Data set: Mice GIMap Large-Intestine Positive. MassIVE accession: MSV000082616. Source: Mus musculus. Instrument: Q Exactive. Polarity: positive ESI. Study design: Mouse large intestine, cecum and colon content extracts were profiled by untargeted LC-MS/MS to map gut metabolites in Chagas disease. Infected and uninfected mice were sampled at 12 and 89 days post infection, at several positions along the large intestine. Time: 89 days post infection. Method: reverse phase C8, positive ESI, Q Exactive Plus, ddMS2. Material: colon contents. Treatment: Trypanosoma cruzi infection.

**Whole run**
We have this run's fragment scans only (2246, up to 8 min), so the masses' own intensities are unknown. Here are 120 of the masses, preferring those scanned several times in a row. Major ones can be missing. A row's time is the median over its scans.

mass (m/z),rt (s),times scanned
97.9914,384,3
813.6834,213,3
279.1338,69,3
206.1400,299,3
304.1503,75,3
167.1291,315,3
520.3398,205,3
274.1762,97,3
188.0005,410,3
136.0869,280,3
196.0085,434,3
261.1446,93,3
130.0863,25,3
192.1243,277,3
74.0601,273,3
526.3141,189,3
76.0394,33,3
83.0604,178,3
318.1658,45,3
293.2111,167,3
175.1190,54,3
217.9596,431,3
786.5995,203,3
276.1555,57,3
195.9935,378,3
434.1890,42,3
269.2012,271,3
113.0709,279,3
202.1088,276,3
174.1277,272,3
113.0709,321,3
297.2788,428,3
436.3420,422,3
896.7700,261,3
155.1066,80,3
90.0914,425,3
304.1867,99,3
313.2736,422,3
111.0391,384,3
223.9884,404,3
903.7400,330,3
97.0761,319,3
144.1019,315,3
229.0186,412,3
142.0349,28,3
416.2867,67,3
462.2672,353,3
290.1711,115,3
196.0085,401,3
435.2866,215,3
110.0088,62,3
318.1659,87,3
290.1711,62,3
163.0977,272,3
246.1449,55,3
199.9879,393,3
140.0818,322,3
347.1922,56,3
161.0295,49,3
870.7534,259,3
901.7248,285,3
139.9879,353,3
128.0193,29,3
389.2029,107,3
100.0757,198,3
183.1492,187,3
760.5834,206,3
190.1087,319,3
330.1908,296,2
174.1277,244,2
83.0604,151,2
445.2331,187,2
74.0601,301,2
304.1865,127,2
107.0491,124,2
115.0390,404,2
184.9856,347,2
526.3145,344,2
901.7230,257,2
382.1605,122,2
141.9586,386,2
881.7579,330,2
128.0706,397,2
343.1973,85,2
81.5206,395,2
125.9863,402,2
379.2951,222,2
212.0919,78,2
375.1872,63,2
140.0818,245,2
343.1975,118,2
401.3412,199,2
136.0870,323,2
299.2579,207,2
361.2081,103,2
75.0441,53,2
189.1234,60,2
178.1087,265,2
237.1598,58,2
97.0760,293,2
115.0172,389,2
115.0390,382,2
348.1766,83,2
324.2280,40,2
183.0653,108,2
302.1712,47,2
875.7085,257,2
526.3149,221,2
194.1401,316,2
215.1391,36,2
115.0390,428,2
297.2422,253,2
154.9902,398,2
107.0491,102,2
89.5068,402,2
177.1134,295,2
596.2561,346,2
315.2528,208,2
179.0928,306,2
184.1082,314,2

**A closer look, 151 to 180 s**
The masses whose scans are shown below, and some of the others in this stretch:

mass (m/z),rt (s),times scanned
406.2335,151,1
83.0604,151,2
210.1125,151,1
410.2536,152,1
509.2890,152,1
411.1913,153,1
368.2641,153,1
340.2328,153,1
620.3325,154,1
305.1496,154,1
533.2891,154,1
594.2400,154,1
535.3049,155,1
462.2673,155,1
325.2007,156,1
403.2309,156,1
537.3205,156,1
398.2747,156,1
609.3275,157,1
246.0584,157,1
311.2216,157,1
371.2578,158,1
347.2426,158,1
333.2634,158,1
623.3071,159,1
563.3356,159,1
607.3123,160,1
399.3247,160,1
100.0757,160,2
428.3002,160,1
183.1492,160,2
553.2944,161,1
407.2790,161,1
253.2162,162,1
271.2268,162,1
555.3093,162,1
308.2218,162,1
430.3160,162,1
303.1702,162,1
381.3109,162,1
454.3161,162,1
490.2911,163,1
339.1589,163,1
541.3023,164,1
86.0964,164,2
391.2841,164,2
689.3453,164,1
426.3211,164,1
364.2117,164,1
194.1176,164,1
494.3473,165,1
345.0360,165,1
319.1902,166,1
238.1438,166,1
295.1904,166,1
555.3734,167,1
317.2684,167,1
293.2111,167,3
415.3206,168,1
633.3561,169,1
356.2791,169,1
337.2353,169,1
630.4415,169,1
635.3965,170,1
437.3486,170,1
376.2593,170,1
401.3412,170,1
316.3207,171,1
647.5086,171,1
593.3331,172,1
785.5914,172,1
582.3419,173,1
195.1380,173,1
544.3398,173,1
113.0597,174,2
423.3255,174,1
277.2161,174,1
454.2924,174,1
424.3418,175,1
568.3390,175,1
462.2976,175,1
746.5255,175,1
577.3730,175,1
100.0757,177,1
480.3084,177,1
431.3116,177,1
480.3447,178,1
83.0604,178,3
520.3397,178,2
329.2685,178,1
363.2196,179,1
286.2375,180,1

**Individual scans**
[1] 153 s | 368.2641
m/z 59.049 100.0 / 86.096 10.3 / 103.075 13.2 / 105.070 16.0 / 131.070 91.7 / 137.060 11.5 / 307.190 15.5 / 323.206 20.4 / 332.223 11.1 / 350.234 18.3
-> Losses from the precursor: C2H7N to 323.206. Small ions: 131.070 C6H11O3+, 105.070 C8H9+, 103.075 C5H11O2+, 86.096 C5H12N+, 59.049 C3H7O+. Ranked ion formulas (unconfirmed): C17H38NO7+ 0.42. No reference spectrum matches.

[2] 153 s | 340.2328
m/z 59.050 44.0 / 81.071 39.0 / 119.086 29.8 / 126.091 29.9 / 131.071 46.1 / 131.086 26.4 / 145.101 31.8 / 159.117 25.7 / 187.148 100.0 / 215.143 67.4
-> The ion is C15H34NO7+. A better scan would help confirm this.

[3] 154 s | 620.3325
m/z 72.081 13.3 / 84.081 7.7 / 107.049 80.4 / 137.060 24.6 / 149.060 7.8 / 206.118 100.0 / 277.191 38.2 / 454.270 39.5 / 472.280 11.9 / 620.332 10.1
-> C35H46N3O7+; most likely C35H45N3O7 as [M+H]+. No structure assigned. Estimated probability 0.72.
Assigned peaks: 72.081 C4H10N+ | 84.081 C5H10N+ | 107.049 C7H7O+ | 137.060 C8H9O2+ | 149.060 C9H9O2+ | 206.118 C12H16NO2+ | 277.191 C16H25N2O2+ | 454.270 C26H36N3O4+ | 472.280 C26H38N3O5+ | 620.332 C35H46N3O7+ precursor
Possible structures for C35H45N3O7 [M+H]+ (probability): COc1cc(CCC(=O)NCCCCN(CCCNC(=O)CCc2ccc(O)cc2)C(=O)CCc2ccc(O)cc2)ccc1O (in silico) (11%) | COc1cc(CCC(=O)N(CCCCNC(=O)CCc2ccc(O)cc2)CCCNC(=O)CCc2ccc(O)cc2)ccc1O (in silico) (3%) | something else (86%)

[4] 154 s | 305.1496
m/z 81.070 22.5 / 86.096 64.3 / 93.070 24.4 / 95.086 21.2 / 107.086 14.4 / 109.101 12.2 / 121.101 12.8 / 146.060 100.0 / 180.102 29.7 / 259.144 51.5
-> C16H21N2O4+; most likely C16H20N2O4 as [M+H]+. No structure assigned. Estimated probability 0.95. Class: Carboxylic acids and derivatives.
Assigned peaks: 81.070 C6H9+ | 86.096 C5H12N+ | 93.070 C7H9+ | 95.086 C7H11+ | 107.086 C8H11+ | 109.101 C8H13+ | 121.101 C9H13+ | 146.060 C9H8NO+ | 180.102 C10H14NO2+ | 259.144 C15H19N2O2+ (CH2O2 lost)
Possible structures for C16H20N2O4 [M+H]+ (probability): CCC(C)C(NC(=O)CC1C(=O)Nc2ccccc21)C(=O)O (in silico) (12%) | something else (88%)

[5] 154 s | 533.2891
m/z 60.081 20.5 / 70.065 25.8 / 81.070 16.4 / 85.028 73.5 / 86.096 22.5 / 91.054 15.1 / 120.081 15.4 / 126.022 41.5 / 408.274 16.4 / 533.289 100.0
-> Ion formula probably C25H45N2O8S+. Estimated probability 0.68.
Assigned peaks: 60.081 C3H10N+ | 70.065 C4H8N+ | 81.070 C6H9+ | 85.028 C4H5O2+ | 86.096 C5H12N+ | 91.054 C7H7+ | 120.081 C8H10N+ | 126.022 C2H8NO3S+ | 408.274 C23H38NO5+ | 533.289 C25H45N2O8S+ precursor
Possible structures for C25H44N2O8S [M+H]+ (probability): C[N+](C)(C)CC(CC(=O)[O-])OC(=O)CCCCC=CCC=CCCCCCC(=O)NCCS(=O)(=O)O (in silico) (15%) | something else (85%)

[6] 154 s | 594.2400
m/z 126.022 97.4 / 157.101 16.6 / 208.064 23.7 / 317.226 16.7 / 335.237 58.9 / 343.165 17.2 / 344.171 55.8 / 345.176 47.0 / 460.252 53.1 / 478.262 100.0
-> C26H44NO10S2+; most likely C26H43NO10S2 as [M+H]+. No structure assigned. Estimated probability 0.78. Class: Steroids and steroid derivatives.
Assigned peaks: 126.022 C2H8NO3S+ | 157.101 C12H13+ | 208.064 C7H14NO4S+ | 317.226 C24H29+ | 335.237 C24H31O+ | 345.176 C13H29O10+
Possible structures for C26H43NO10S2 [M+H]+ (probability): CC(CCC(=O)NCCS(=O)(=O)O)C1CCC2C3C(=O)CC4CC(OS(=O)(=O)O)CCC4(C)C3CC(O)C12C (in silico) (14%) | something else (86%)

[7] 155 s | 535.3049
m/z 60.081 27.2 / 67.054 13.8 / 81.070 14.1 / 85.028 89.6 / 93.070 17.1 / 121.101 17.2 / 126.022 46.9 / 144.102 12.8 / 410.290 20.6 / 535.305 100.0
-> C25H47N2O8S+; most likely C25H46N2O8S as [M+H]+. No structure assigned. A better scan would help confirm this. Estimated probability 0.77.
Assigned peaks: 60.081 C3H10N+ | 67.054 C5H7+ | 81.070 C6H9+ | 85.028 C4H5O2+ | 93.070 C7H9+ | 121.101 C9H13+ | 126.022 C2H8NO3S+ | 144.102 C7H14NO2+ | 410.290 C23H40NO5+ | 535.305 C25H47N2O8S+ precursor
Possible structures for C25H46N2O8S [M+H]+ (probability): C[N+](C)(C)CC(CC(=O)[O-])OC(=O)CCCCCCCC=CCCCCCC(=O)NCCS(=O)(=O)O (in silico) (13%) | something else (87%)

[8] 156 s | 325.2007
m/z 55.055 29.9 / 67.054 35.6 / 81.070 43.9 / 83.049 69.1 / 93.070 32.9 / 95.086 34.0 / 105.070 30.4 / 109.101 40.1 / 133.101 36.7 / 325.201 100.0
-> Formula only (level 4): ion C18H29O5+; adduct uncertain.
Assigned peaks: 55.055 C4H7+ | 67.054 C5H7+ | 81.070 C6H9+ | 83.049 C5H7O+ | 93.070 C7H9+ | 95.086 C7H11+ | 105.070 C8H9+ | 109.101 C8H13+ | 133.101 C10H13+ | 325.201 C18H29O5+ precursor

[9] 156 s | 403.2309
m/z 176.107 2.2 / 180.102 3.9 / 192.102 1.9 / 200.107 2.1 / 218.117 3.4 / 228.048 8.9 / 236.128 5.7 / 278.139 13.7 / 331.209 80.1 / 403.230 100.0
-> Ion formula probably C18H36NaO8+. Estimated probability 0.66.
Assigned peaks: 331.209 C15H32NaO6+ (C3H4O2 lost) | 403.230 C18H36NaO8+ precursor
Possible structures for C18H36O8 [M+Na]+ (probability): CC(O)COC(C)COC(C)COC(C)COC(C)COCCC(=O)O (18%) | CCC(C)COCCOCCOCCOCCOCCOCCC(=O)O (11%) | CC(O)COC(C)COC(C)COC(C)COC(C)COC(C)C(=O)O (in silico) (3%) | something else (68%)

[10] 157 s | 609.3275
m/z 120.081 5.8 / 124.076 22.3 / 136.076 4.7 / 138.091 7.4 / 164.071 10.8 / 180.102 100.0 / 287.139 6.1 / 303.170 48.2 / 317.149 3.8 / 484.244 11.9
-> C33H45N4O7+; most likely C33H44N4O7 as [M+H]+. No structure assigned. Estimated probability 0.84. Class: Tetrapyrroles and derivatives.
Assigned peaks: 120.081 C8H10N+ | 124.076 C7H10NO+ | 136.076 C8H10NO+ | 138.091 C8H12NO+ | 164.071 C9H10NO2+ | 180.102 C10H14NO2+ | 287.139 C16H19N2O3+ | 303.170 C17H23N2O3+ | 484.244 C26H34N3O6+

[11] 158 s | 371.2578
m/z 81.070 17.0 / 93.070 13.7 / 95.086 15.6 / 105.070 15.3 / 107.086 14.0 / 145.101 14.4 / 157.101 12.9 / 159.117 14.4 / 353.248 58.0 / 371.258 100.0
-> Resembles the [M+H-2H2O]+ spectrum of cholic acid (CC(CCC(=O)O)C1CCC2C3C(O)CC4CC(O)CCC4(C)C3CC(O)C12C, m/z 373.2737); the precursor differs by -H2. (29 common, 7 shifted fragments) Ion formula C24H35O3+. The link is tentative.
Assigned peaks: 81.070 C6H9+ | 93.070 C7H9+ | 95.086 C7H11+ | 105.070 C8H9+ | 107.086 C8H11+ | 145.101 C11H13+ | 157.101 C12H13+ | 159.117 C12H15+ | 371.258 C24H35O3+ precursor

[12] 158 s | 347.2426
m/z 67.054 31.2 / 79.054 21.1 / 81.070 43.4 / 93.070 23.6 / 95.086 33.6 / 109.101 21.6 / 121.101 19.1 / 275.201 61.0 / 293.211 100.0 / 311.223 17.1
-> C18H35O6+; most likely C18H34O6 as [M+H]+. No structure assigned. Estimated probability 0.98. Class: Fatty Acyls.
Assigned peaks: 67.054 C5H7+ | 79.054 C6H7+ | 81.070 C6H9+ | 93.070 C7H9+ | 95.086 C7H11+ | 109.101 C8H13+ | 121.101 C9H13+ | 275.201 C18H27O2+ | 293.211 C18H29O3+ (3 H2O lost) | 311.223 C18H31O4+ (2 H2O lost)

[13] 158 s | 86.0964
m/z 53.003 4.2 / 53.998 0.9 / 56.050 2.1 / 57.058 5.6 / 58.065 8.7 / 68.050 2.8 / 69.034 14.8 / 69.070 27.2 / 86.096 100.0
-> C5H12N+; most likely C5H11N as [M+H]+. No structure assigned. Estimated probability 0.80.
Assigned peaks: 56.050 C3H6N+ (C2H6 lost) | 58.065 C3H8N+ (C2H4 lost) | 69.070 C5H9+ (NH3 lost) | 86.096 C5H12N+ precursor
Possible structures for C5H11N [M+H]+ (probability): pentan-2-imine, CCCC(C)=N (6%) | Piperidine, C1CCNCC1 (6%) | something else (88%)

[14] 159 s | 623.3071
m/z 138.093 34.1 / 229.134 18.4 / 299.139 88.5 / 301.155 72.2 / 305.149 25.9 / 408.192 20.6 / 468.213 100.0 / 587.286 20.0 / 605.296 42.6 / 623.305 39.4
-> C33H43N4O8+; most likely C33H42N4O8 as [M+H]+. No structure assigned. Estimated probability 0.92. Class: Tetrapyrroles and derivatives.
Assigned peaks: 229.134 C14H17N2O+ | 299.139 C17H19N2O3+ | 301.155 C17H21N2O3+ | 305.149 C16H21N2O4+ | 408.192 C23H26N3O4+ | 468.213 C25H30N3O6+ | 587.286 C33H39N4O6+ (2 H2O lost) | 605.296 C33H41N4O7+ (H2O lost) | 623.305 C33H43N4O8+ precursor

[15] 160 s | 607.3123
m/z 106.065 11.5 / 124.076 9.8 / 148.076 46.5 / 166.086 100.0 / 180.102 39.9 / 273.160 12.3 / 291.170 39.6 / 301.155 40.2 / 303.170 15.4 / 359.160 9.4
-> C33H43N4O7+; most likely C33H42N4O7 as [M+H]+. No structure assigned. Estimated probability 0.93. Class: Tetrapyrroles and derivatives.
Assigned peaks: 106.065 C7H8N+ | 124.076 C7H10NO+ | 148.076 C9H10NO+ | 166.086 C9H12NO2+ | 180.102 C10H14NO2+ | 273.160 C16H21N2O2+ | 291.170 C16H23N2O3+ | 301.155 C17H21N2O3+ | 303.170 C17H23N2O3+ | 359.160 C19H23N2O5+

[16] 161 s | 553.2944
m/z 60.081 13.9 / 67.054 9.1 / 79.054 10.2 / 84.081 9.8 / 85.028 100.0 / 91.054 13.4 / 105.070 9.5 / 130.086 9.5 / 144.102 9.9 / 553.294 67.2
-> Ranked ion formulas (unconfirmed): C28H45N2O7S+ 0.63. Assuming C28H45N2O7S+: assigned ions: 144.102 C7H14NO2+, 130.086 C6H12NO2+, 105.070 C8H9+, 91.054 C7H7+, 85.028 C4H5O2+, 84.081 C5H10N+, 79.054 C6H7+, 67.054 C5H7+, 60.081 C3H10N+. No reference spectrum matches.

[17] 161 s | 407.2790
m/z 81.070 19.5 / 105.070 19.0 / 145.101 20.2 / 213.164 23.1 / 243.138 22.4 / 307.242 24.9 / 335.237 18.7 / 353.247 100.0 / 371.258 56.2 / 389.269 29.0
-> Level 2: 3-alpha-7-beta-12-keto | C24H38O5 | [M+H]+ | OC1CC2CC(O)CCC2(C)C2CC(=O)C3(C)C(C(C)CCC(=O)O)CCC3C12. Belongs to Lipids and lipid-like molecules > Steroids and steroid derivatives.
Assigned peaks: 81.070 C6H9+ | 105.070 C8H9+ | 145.101 C11H13+ | 213.164 C16H21+ | 307.242 C23H31+ | 335.237 C24H31O+ | 353.247 C24H33O2+ (3 H2O lost) | 371.258 C24H35O3+ (2 H2O lost) | 389.269 C24H37O4+ (H2O lost)

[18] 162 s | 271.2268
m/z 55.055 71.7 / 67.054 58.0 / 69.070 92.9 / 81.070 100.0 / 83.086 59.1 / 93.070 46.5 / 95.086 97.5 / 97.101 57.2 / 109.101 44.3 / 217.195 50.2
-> The ion is C16H31O3+. Estimated probability 1.00. Class: Fatty Acyls.
Assigned peaks: 55.055 C4H7+ | 67.054 C5H7+ | 69.070 C5H9+ | 81.070 C6H9+ | 83.086 C6H11+ | 93.070 C7H9+ | 95.086 C7H11+ | 97.101 C7H13+ | 109.101 C8H13+ | 217.195 C16H25+ (3 H2O lost)

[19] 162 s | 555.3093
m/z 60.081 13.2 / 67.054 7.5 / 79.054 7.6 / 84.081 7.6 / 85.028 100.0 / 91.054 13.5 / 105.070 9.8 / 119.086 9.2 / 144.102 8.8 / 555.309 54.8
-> Ranked ion formulas (unconfirmed): C28H47N2O7S+ 0.63. Assuming C28H47N2O7S+: fragments: 144.102 C7H14NO2+, 119.086 C9H11+, 105.070 C8H9+, 91.054 C7H7+, 85.028 C4H5O2+, 84.081 C5H10N+, 79.054 C6H7+, 67.054 C5H7+, 60.081 C3H10N+. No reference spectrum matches.

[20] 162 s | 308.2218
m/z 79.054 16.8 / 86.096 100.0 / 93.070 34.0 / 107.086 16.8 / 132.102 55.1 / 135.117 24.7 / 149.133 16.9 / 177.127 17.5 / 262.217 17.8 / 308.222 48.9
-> Level 3: related to FA 10:2 amide of leucine, with +C2H2 (+26.0157 Da). 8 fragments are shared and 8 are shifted. So [M+H]+ of C18H29NO3. Reads as C2H2 more (two carbons and a double bond). The formula is firmer than the structure.
Assigned peaks: 79.054 C6H7+ | 86.096 C5H12N+ | 93.070 C7H9+ | 107.086 C8H11+ | 132.102 C6H14NO2+ | 135.117 C10H15+ | 149.133 C11H17+ | 177.127 C12H17O+ | 262.217 C17H28NO+ (CH2O2 lost) | 308.222 C18H30NO3+ precursor

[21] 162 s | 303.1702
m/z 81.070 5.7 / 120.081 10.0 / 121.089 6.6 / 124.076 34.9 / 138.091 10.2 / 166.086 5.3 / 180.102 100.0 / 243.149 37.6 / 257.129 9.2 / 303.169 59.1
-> [M+H]+ of C17H22N2O3; a weak lead is CCC1=C(C)C(=O)NC1=Cc1[nH]c(C)c(CCC(=O)O)c1C or something close to it. Estimated probability 0.51.
Assigned peaks: 81.070 C6H9+ | 120.081 C8H10N+ | 124.076 C7H10NO+ | 138.091 C8H12NO+ | 166.086 C9H12NO2+ | 180.102 C10H14NO2+ | 243.149 C15H19N2O+ (C2H4O2 lost) | 257.129 C15H17N2O2+ (C2H6O lost) | 303.169 C17H23N2O3+ precursor
Possible structures for C17H22N2O3 [M+H]+ (probability): CCC1=C(C)C(=O)NC1=Cc1[nH]c(C)c(CCC(=O)O)c1C (36%) | CCC1=C(CC)C(=Cc2[nH]cc(CCC(=O)O)c2C)NC1=O (3%) | something else (61%)

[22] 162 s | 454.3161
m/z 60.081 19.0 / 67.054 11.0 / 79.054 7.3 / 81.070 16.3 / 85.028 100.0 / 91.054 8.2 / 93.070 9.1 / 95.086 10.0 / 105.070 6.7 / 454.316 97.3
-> CAR 18:3;O2, C25H43NO6, [M+H]+; acylcarnitine by its class-specific fragments.
Assigned peaks: 60.081 C3H10N+ | 67.054 C5H7+ | 79.054 C6H7+ | 81.070 C6H9+ | 85.028 C4H5O2+ | 91.054 C7H7+ | 93.070 C7H9+ | 95.086 C7H11+ | 105.070 C8H9+ | 454.316 C25H44NO6+ precursor

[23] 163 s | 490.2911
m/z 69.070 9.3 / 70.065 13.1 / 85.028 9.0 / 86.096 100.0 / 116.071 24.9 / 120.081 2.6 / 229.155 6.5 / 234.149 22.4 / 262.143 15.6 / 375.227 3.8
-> C26H40N3O6+; most likely C26H39N3O6 as [M+H]+. No structure assigned. Estimated probability 0.86. Class: Carboxylic acids and derivatives.
Assigned peaks: 69.070 C5H9+ | 70.065 C4H8N+ | 85.028 C4H5O2+ | 86.096 C5H12N+ | 116.071 C5H10NO2+ | 229.155 C11H21N2O3+ | 234.149 C14H20NO2+ | 262.143 C15H20NO3+

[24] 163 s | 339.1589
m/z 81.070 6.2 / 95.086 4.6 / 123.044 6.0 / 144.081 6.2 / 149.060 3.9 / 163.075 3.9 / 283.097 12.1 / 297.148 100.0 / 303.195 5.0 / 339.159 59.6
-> The ion is C21H23O4+. Estimated probability 0.95.
Assigned peaks: 81.070 C6H9+ | 95.086 C7H11+ | 123.044 C7H7O2+ | 283.097 C17H15O4+ (C4H8 lost) | 297.148 C19H21O3+ (C2H2O lost) | 339.159 C21H23O4+ precursor

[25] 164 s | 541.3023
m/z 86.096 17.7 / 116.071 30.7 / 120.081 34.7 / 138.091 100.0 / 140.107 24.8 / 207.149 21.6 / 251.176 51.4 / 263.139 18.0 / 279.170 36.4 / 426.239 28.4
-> C29H41N4O6+; most likely C29H40N4O6 as [M+H]+. No structure assigned. Estimated probability 0.73.
Assigned peaks: 86.096 C5H12N+ | 116.071 C5H10NO2+ | 120.081 C8H10N+ | 138.091 C8H12NO+ | 140.107 C8H14NO+ | 207.149 C12H19N2O+ | 251.176 C14H23N2O2+ | 263.139 C14H19N2O3+ | 279.170 C15H23N2O3+ | 426.239 C24H32N3O4+

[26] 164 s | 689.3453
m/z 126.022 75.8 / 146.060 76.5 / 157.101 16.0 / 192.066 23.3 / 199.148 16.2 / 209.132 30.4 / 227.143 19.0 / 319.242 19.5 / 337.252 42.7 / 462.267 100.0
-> Small ions: 157.101 C12H13+. Formula: undetermined. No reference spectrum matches.

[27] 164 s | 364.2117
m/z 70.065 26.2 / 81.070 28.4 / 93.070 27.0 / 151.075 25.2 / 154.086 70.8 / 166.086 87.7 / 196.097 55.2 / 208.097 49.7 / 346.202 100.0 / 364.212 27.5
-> C20H30NO5+; most likely C20H29NO5 as [M+H]+. No structure assigned. Estimated probability 0.75.
Assigned peaks: 70.065 C4H8N+ | 81.070 C6H9+ | 93.070 C7H9+ | 151.075 C9H11O2+ | 154.086 C8H12NO2+ | 166.086 C9H12NO2+ | 196.097 C10H14NO3+ | 208.097 C11H14NO3+ | 346.202 C20H28NO4+ (H2O lost) | 364.212 C20H30NO5+ precursor

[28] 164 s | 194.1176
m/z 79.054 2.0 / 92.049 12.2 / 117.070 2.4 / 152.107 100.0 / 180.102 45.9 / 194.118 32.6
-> Tentatively fusaric acid methyl ester, CCCCc1ccc(C(=O)OC)nc1 (C11H15NO2, [M+H]+). Estimated probability 0.55. Class: Pyridines and derivatives.
Assigned peaks: 92.049 C6H6N+ | 152.107 C9H14NO+ (C2H2O lost) | 180.102 C10H14NO2+ (CH2 lost) | 194.118 C11H16NO2+ precursor
Possible structures for C11H15NO2 [M+H]+ (probability): fusaric acid methyl ester, CCCCc1ccc(C(=O)OC)nc1 (55%) | something else (45%)

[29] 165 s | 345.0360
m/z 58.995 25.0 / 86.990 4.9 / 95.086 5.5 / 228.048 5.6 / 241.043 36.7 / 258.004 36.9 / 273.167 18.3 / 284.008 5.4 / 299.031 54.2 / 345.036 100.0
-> C16H13N2O3S2+; most likely C16H12N2O3S2 as [M+H]+. No structure assigned. Estimated probability 0.96.
Assigned peaks: 58.995 C2H3S+ | 86.990 C3H3OS+ | 228.048 C13H10NOS+ | 241.043 C13H9N2OS+ | 258.004 C13H8NOS2+ (C3H5NO2 lost) | 299.031 C15H11N2OS2+ (CH2O2 lost) | 345.036 C16H13N2O3S2+ precursor
Possible structures for C16H12N2O3S2 [M+H]+ (probability): COc1ccc2c(ccc3nc(C4=NC(C(=O)O)CS4)sc32)c1 (in silico) (14%) | O=C(O)C1CSC(C2=NC3=CC(C=c4cc(O)ccc4=C3)S2)=N1 (3%) | something else (83%)

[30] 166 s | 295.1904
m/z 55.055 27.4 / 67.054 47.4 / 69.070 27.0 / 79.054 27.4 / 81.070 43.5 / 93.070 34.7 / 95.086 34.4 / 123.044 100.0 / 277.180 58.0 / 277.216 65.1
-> C17H27O4+; most likely C17H26O4 as [M+H]+. No structure assigned. Estimated probability 0.87.
Assigned peaks: 55.055 C4H7+ | 67.054 C5H7+ | 69.070 C5H9+ | 79.054 C6H7+ | 81.070 C6H9+ | 93.070 C7H9+ | 95.086 C7H11+ | 123.044 C7H7O2+ | 277.180 C17H25O3+ (H2O lost)
Possible structures for C17H26O4 [M+H]+ (probability): O=C(O)CCCCCCCCCCc1cc(O)cc(O)c1 (in silico) (17%) | 11-(3,4-dihydroxyphenyl)undecanoic acid, O=C(O)CCCCCCCCCCc1ccc(O)c(O)c1 (8%) | something else (75%)

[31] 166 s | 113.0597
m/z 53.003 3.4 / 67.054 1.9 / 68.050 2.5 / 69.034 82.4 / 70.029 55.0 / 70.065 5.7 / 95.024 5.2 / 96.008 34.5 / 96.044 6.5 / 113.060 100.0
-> The ion is C6H9O2+.

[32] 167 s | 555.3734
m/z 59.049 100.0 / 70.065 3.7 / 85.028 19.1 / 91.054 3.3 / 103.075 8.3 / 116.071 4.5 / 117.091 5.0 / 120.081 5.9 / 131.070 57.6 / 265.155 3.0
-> The ion is C27H55O11+. Estimated probability 0.96.
Assigned peaks: 59.049 C3H7O+ | 85.028 C4H5O2+ | 103.075 C5H11O2+ | 117.091 C6H13O2+ | 131.070 C6H11O3+

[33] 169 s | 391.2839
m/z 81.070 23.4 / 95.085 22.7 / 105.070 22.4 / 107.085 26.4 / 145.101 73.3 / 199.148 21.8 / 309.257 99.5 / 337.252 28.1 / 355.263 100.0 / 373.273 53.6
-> Neutral formula C24H38O4 ([M+H]+); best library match 12-Ketolithocholic acid, SMILES C(CC(=O)O)C(C)C1CCC2C3CCC4CC(O)CCC4(C)C3CC(=O)C12C. Class: Steroids and steroid derivatives.
Assigned peaks: 81.070 C6H9+ | 95.085 C7H11+ | 105.070 C8H9+ | 107.085 C8H11+ | 145.101 C11H13+ | 199.148 C15H19+ | 309.257 C23H33+ | 337.252 C24H33O+ (3 H2O lost) | 355.263 C24H35O2+ (2 H2O lost) | 373.273 C24H37O3+ (H2O lost)

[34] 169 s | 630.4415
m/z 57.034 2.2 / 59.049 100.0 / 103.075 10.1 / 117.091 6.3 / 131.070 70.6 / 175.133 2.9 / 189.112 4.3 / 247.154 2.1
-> C30H64NO12+; most likely C30H60O12 as [M+NH4]+. No structure assigned. Estimated probability 0.95.
Assigned peaks: 59.049 C3H7O+ | 103.075 C5H11O2+ | 117.091 C6H13O2+ | 131.070 C6H11O3+ | 189.112 C9H17O4+
Possible structures for C30H60O12 [M+NH4]+ (probability): CC(O)COC(C)COC(C)COC(C)COC(C)COC(C)COC(C)COC(C)COC(C)COC(C)C(=O)O (in silico) (11%) | CC(O)COC(C)COC(C)COC(C)COC(C)COC(C)COC(C)COC(C)COC(C)COCCC(=O)O (4%) | something else (85%)

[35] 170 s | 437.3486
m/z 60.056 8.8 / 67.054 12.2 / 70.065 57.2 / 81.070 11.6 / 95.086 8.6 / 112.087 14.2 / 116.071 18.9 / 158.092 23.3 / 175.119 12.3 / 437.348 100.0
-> C24H45N4O3+; most likely C24H44N4O3 as [M+H]+. No structure assigned. Estimated probability 0.98. Class: Carboxylic acids and derivatives.
Assigned peaks: 67.054 C5H7+ | 70.065 C4H8N+ | 81.070 C6H9+ | 95.086 C7H11+ | 112.087 C5H10N3+ | 116.071 C5H10NO2+ | 158.092 C6H12N3O2+ | 175.119 C6H15N4O2+ | 437.348 C24H45N4O3+ precursor

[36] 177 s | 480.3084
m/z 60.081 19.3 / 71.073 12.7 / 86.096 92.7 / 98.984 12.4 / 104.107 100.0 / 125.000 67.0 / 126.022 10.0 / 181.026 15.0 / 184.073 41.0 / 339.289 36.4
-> The ion is C23H47NO7P+. Estimated probability 1.00. Class: Glycerophospholipids.
Assigned peaks: 60.081 C3H10N+ | 86.096 C5H12N+ | 98.984 H4O4P+ | 104.107 C5H14NO+ | 125.000 C2H6O4P+ | 181.026 C5H10O5P+ | 184.073 C5H15NO4P+ | 339.289 C21H39O3+

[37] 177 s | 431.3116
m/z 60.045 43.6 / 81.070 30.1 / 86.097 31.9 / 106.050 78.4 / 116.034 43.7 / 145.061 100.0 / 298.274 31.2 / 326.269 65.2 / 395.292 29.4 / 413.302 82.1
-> C22H43N2O6+; most likely C22H42N2O6 as [M+H]+. No structure assigned. Estimated probability 0.97. Class: Carboxylic acids and derivatives.
Assigned peaks: 60.045 C2H6NO+ | 81.070 C6H9+ | 86.097 C5H12N+ | 106.050 C3H8NO3+ | 116.034 C4H6NO3+ | 145.061 C5H9N2O3+ | 298.274 C18H36NO2+ | 326.269 C19H36NO3+ | 395.292 C22H39N2O4+ (2 H2O lost) | 413.302 C22H41N2O5+ (H2O lost)

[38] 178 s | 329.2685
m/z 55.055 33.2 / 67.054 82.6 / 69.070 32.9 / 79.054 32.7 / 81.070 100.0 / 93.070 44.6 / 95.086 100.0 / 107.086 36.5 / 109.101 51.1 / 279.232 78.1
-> Small ions: 109.101 C8H13+, 107.086 C8H11+, 95.086 C7H11+, 93.070 C7H9+, 81.070 C6H9+, 79.054 C6H7+, 69.070 C5H9+, 67.054 C5H7+, 55.055 C4H7+. Formula: undetermined. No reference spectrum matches.

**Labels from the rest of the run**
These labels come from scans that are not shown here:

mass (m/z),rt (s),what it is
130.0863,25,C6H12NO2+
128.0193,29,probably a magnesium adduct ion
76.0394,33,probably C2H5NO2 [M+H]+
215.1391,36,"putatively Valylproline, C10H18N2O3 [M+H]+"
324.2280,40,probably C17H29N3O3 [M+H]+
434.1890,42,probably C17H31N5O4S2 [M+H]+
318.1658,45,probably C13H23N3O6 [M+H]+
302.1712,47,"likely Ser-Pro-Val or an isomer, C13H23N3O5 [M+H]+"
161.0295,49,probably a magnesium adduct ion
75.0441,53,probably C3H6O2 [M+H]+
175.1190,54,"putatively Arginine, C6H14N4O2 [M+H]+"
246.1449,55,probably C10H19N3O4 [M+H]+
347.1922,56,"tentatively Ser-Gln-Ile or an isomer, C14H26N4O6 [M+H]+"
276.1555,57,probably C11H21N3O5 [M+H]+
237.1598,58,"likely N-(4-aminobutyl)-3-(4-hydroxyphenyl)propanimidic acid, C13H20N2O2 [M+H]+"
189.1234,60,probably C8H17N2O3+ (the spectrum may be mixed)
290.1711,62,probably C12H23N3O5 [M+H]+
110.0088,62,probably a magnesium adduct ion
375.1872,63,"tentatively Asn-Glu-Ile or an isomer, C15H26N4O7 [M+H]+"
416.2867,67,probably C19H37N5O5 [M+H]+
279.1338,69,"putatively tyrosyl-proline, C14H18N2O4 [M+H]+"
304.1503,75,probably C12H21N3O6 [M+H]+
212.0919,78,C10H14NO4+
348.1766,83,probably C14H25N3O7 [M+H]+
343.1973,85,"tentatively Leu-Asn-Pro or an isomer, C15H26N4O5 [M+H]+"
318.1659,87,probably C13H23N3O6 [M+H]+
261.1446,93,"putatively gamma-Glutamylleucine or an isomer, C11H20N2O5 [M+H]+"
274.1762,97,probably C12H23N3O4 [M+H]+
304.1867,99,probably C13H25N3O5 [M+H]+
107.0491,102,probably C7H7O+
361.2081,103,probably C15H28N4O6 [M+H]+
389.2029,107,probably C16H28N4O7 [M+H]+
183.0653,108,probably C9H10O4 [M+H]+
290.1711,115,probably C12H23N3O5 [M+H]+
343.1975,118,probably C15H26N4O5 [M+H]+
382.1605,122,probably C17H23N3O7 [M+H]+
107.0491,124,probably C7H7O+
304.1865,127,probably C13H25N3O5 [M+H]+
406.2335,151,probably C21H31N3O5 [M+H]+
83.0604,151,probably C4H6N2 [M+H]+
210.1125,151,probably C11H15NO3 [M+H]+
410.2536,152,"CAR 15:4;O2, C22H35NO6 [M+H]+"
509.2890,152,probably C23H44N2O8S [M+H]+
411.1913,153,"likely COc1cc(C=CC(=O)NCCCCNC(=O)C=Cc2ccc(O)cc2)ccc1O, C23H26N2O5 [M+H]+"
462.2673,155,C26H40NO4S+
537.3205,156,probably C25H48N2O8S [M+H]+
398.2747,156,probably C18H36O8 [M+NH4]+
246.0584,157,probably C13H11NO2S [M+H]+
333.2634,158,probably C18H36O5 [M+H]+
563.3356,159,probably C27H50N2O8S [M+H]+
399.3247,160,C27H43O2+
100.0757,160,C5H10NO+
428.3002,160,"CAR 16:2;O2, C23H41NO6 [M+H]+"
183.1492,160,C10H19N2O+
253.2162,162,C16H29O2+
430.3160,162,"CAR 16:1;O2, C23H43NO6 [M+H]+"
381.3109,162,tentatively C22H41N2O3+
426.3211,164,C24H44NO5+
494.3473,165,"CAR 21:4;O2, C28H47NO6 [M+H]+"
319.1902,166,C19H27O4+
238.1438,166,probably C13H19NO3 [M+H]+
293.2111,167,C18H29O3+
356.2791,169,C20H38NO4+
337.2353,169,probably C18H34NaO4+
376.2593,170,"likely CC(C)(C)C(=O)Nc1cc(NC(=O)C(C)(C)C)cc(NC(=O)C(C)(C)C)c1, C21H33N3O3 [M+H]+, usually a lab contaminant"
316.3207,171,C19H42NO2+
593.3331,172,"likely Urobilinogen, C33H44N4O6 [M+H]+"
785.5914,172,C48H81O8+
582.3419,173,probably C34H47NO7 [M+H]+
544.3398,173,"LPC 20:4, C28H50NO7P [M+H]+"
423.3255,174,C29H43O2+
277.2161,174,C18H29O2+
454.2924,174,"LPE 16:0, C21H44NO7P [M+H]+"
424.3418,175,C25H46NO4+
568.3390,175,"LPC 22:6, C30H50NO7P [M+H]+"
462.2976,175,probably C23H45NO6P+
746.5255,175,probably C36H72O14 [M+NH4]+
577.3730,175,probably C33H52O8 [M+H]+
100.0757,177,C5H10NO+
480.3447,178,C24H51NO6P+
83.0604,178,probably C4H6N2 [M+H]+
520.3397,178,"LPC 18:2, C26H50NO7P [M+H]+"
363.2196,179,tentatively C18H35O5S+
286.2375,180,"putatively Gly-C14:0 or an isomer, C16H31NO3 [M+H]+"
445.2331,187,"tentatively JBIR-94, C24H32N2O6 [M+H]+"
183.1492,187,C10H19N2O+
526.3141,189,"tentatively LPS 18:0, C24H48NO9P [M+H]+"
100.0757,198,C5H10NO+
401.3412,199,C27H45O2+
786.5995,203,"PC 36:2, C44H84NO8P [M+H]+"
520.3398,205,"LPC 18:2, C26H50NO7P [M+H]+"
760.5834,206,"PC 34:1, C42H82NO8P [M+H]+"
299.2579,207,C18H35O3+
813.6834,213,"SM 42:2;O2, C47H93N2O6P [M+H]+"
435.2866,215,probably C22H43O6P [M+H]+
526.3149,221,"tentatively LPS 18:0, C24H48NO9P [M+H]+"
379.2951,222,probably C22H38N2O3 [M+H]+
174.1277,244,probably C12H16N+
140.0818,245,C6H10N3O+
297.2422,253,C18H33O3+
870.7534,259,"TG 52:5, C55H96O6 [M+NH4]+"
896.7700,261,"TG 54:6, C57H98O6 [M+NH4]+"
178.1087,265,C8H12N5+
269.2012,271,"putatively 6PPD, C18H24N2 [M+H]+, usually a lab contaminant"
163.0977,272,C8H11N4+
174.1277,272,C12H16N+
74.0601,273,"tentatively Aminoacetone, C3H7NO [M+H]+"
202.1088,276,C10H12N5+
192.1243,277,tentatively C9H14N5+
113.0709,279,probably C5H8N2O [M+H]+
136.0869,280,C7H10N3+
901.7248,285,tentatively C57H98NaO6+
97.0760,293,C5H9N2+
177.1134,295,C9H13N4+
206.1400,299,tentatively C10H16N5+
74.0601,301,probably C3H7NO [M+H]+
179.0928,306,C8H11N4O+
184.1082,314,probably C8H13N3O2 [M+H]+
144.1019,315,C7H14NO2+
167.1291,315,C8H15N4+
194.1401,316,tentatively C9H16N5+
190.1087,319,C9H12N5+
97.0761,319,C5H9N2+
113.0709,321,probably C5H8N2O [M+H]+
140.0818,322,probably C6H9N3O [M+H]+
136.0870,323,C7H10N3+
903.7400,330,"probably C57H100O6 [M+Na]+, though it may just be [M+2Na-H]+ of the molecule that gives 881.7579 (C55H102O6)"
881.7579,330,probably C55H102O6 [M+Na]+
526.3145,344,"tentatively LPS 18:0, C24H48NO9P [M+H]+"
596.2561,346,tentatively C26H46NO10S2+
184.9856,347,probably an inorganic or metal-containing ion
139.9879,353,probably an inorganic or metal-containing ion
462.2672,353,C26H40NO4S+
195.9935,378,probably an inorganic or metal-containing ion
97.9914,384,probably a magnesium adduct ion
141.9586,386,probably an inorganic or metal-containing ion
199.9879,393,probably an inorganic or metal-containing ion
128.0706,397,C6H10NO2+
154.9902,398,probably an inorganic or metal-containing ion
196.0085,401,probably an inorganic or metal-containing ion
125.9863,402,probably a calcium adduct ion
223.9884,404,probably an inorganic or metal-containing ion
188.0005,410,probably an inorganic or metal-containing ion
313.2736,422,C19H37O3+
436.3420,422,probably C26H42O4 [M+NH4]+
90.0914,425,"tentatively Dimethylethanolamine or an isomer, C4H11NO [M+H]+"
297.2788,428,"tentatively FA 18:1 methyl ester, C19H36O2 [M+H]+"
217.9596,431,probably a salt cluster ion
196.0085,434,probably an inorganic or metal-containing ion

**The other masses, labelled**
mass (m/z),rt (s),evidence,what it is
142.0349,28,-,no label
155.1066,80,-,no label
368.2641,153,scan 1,no label
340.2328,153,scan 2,probably C15H34NO7+
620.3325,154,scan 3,probably C35H45N3O7 [M+H]+
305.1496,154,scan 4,probably C16H20N2O4 [M+H]+
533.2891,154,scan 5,tentatively C25H45N2O8S+
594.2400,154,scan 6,probably C26H43NO10S2 [M+H]+
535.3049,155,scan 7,probably C25H46N2O8S [M+H]+
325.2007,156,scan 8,C18H29O5+
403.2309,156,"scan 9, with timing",probably [M+Na]+ of the molecule that gives 398.2747 (C18H36O8)
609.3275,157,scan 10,probably C33H44N4O7 [M+H]+
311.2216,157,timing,probably [M+H-2H2O]+ of the molecule that gives 347.2426 (C18H34O6)
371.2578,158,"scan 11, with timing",probably [M+H-2H2O]+ of the molecule that gives 407.2790 (putatively 3-alpha-7-beta-12-keto)
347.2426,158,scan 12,probably C18H34O6 [M+H]+
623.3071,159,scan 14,probably C33H42N4O8 [M+H]+
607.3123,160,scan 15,probably C33H42N4O7 [M+H]+
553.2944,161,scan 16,no label
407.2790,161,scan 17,"putatively 3-alpha-7-beta-12-keto, C24H38O5 [M+H]+"
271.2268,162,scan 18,C16H31O3+
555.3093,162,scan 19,no label
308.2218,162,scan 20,probably C18H29NO3 [M+H]+
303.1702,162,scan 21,"tentatively CCC1=C(C)C(=O)NC1=Cc1[nH]c(C)c(CCC(=O)O)c1C or an isomer, C17H22N2O3 [M+H]+"
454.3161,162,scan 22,"CAR 18:3;O2, C25H43NO6 [M+H]+"
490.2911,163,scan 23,probably C26H39N3O6 [M+H]+
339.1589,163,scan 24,C21H23O4+
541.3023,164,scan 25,probably C29H40N4O6 [M+H]+
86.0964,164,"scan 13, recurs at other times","probably C5H11N [M+H]+ (perhaps background, or a peak's tail)"
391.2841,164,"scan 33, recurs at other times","putatively 12-Ketolithocholic acid, C24H38O4 [M+H]+ (perhaps background, or a peak's tail)"
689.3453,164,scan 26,no label
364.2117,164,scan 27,probably C20H29NO5 [M+H]+
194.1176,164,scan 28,"tentatively fusaric acid methyl ester, C11H15NO2 [M+H]+"
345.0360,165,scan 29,probably C16H12N2O3S2 [M+H]+
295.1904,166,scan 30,probably C17H26O4 [M+H]+
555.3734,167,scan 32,C27H55O11+
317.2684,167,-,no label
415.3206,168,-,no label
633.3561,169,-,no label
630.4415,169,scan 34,probably C30H60O12 [M+NH4]+
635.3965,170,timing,probably [M+Na]+ of the molecule that gives 630.4415 (C30H60O12)
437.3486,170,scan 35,probably C24H44N4O3 [M+H]+
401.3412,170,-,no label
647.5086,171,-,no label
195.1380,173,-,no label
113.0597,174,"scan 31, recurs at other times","probably C6H9O2+ (perhaps background, or a peak's tail)"
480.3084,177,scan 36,C23H47NO7P+
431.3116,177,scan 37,probably C22H42N2O6 [M+H]+
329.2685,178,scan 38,no label
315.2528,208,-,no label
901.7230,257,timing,probably [M+Na]+ of the molecule that gives 896.7700 (TG 54:6)
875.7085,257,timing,probably [M+Na]+ of the molecule that gives 870.7534 (TG 52:5)
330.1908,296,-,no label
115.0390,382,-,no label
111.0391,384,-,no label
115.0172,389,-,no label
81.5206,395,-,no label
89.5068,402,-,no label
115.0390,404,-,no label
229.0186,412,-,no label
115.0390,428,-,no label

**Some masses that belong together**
- At 156 s, 2 masses probably come from one molecule, C18H36O8: 398.2747 [M+NH4]+ and 403.2309 [M+Na]+.
- At 158 s, 2 masses probably come from one molecule, C18H34O6: 347.2426 [M+H]+ and 311.2216 [M+H-2H2O]+.
- At 161 s, 2 masses probably come from one molecule, putatively 3-alpha-7-beta-12-keto (C24H38O5): 407.2790 [M+H]+ and 371.2578 [M+H-2H2O]+.
- At 169 s, 2 masses probably come from one molecule, C30H60O12: 630.4415 [M+NH4]+ and 635.3965 [M+Na]+.
- At 259 s, 2 masses probably come from one molecule, TG 52:5 (C55H96O6): 870.7534 [M+NH4]+ and 875.7085 [M+Na]+.
- At 261 s, 2 masses probably come from one molecule, TG 54:6 (C57H98O6): 896.7700 [M+NH4]+ and 901.7230 [M+Na]+.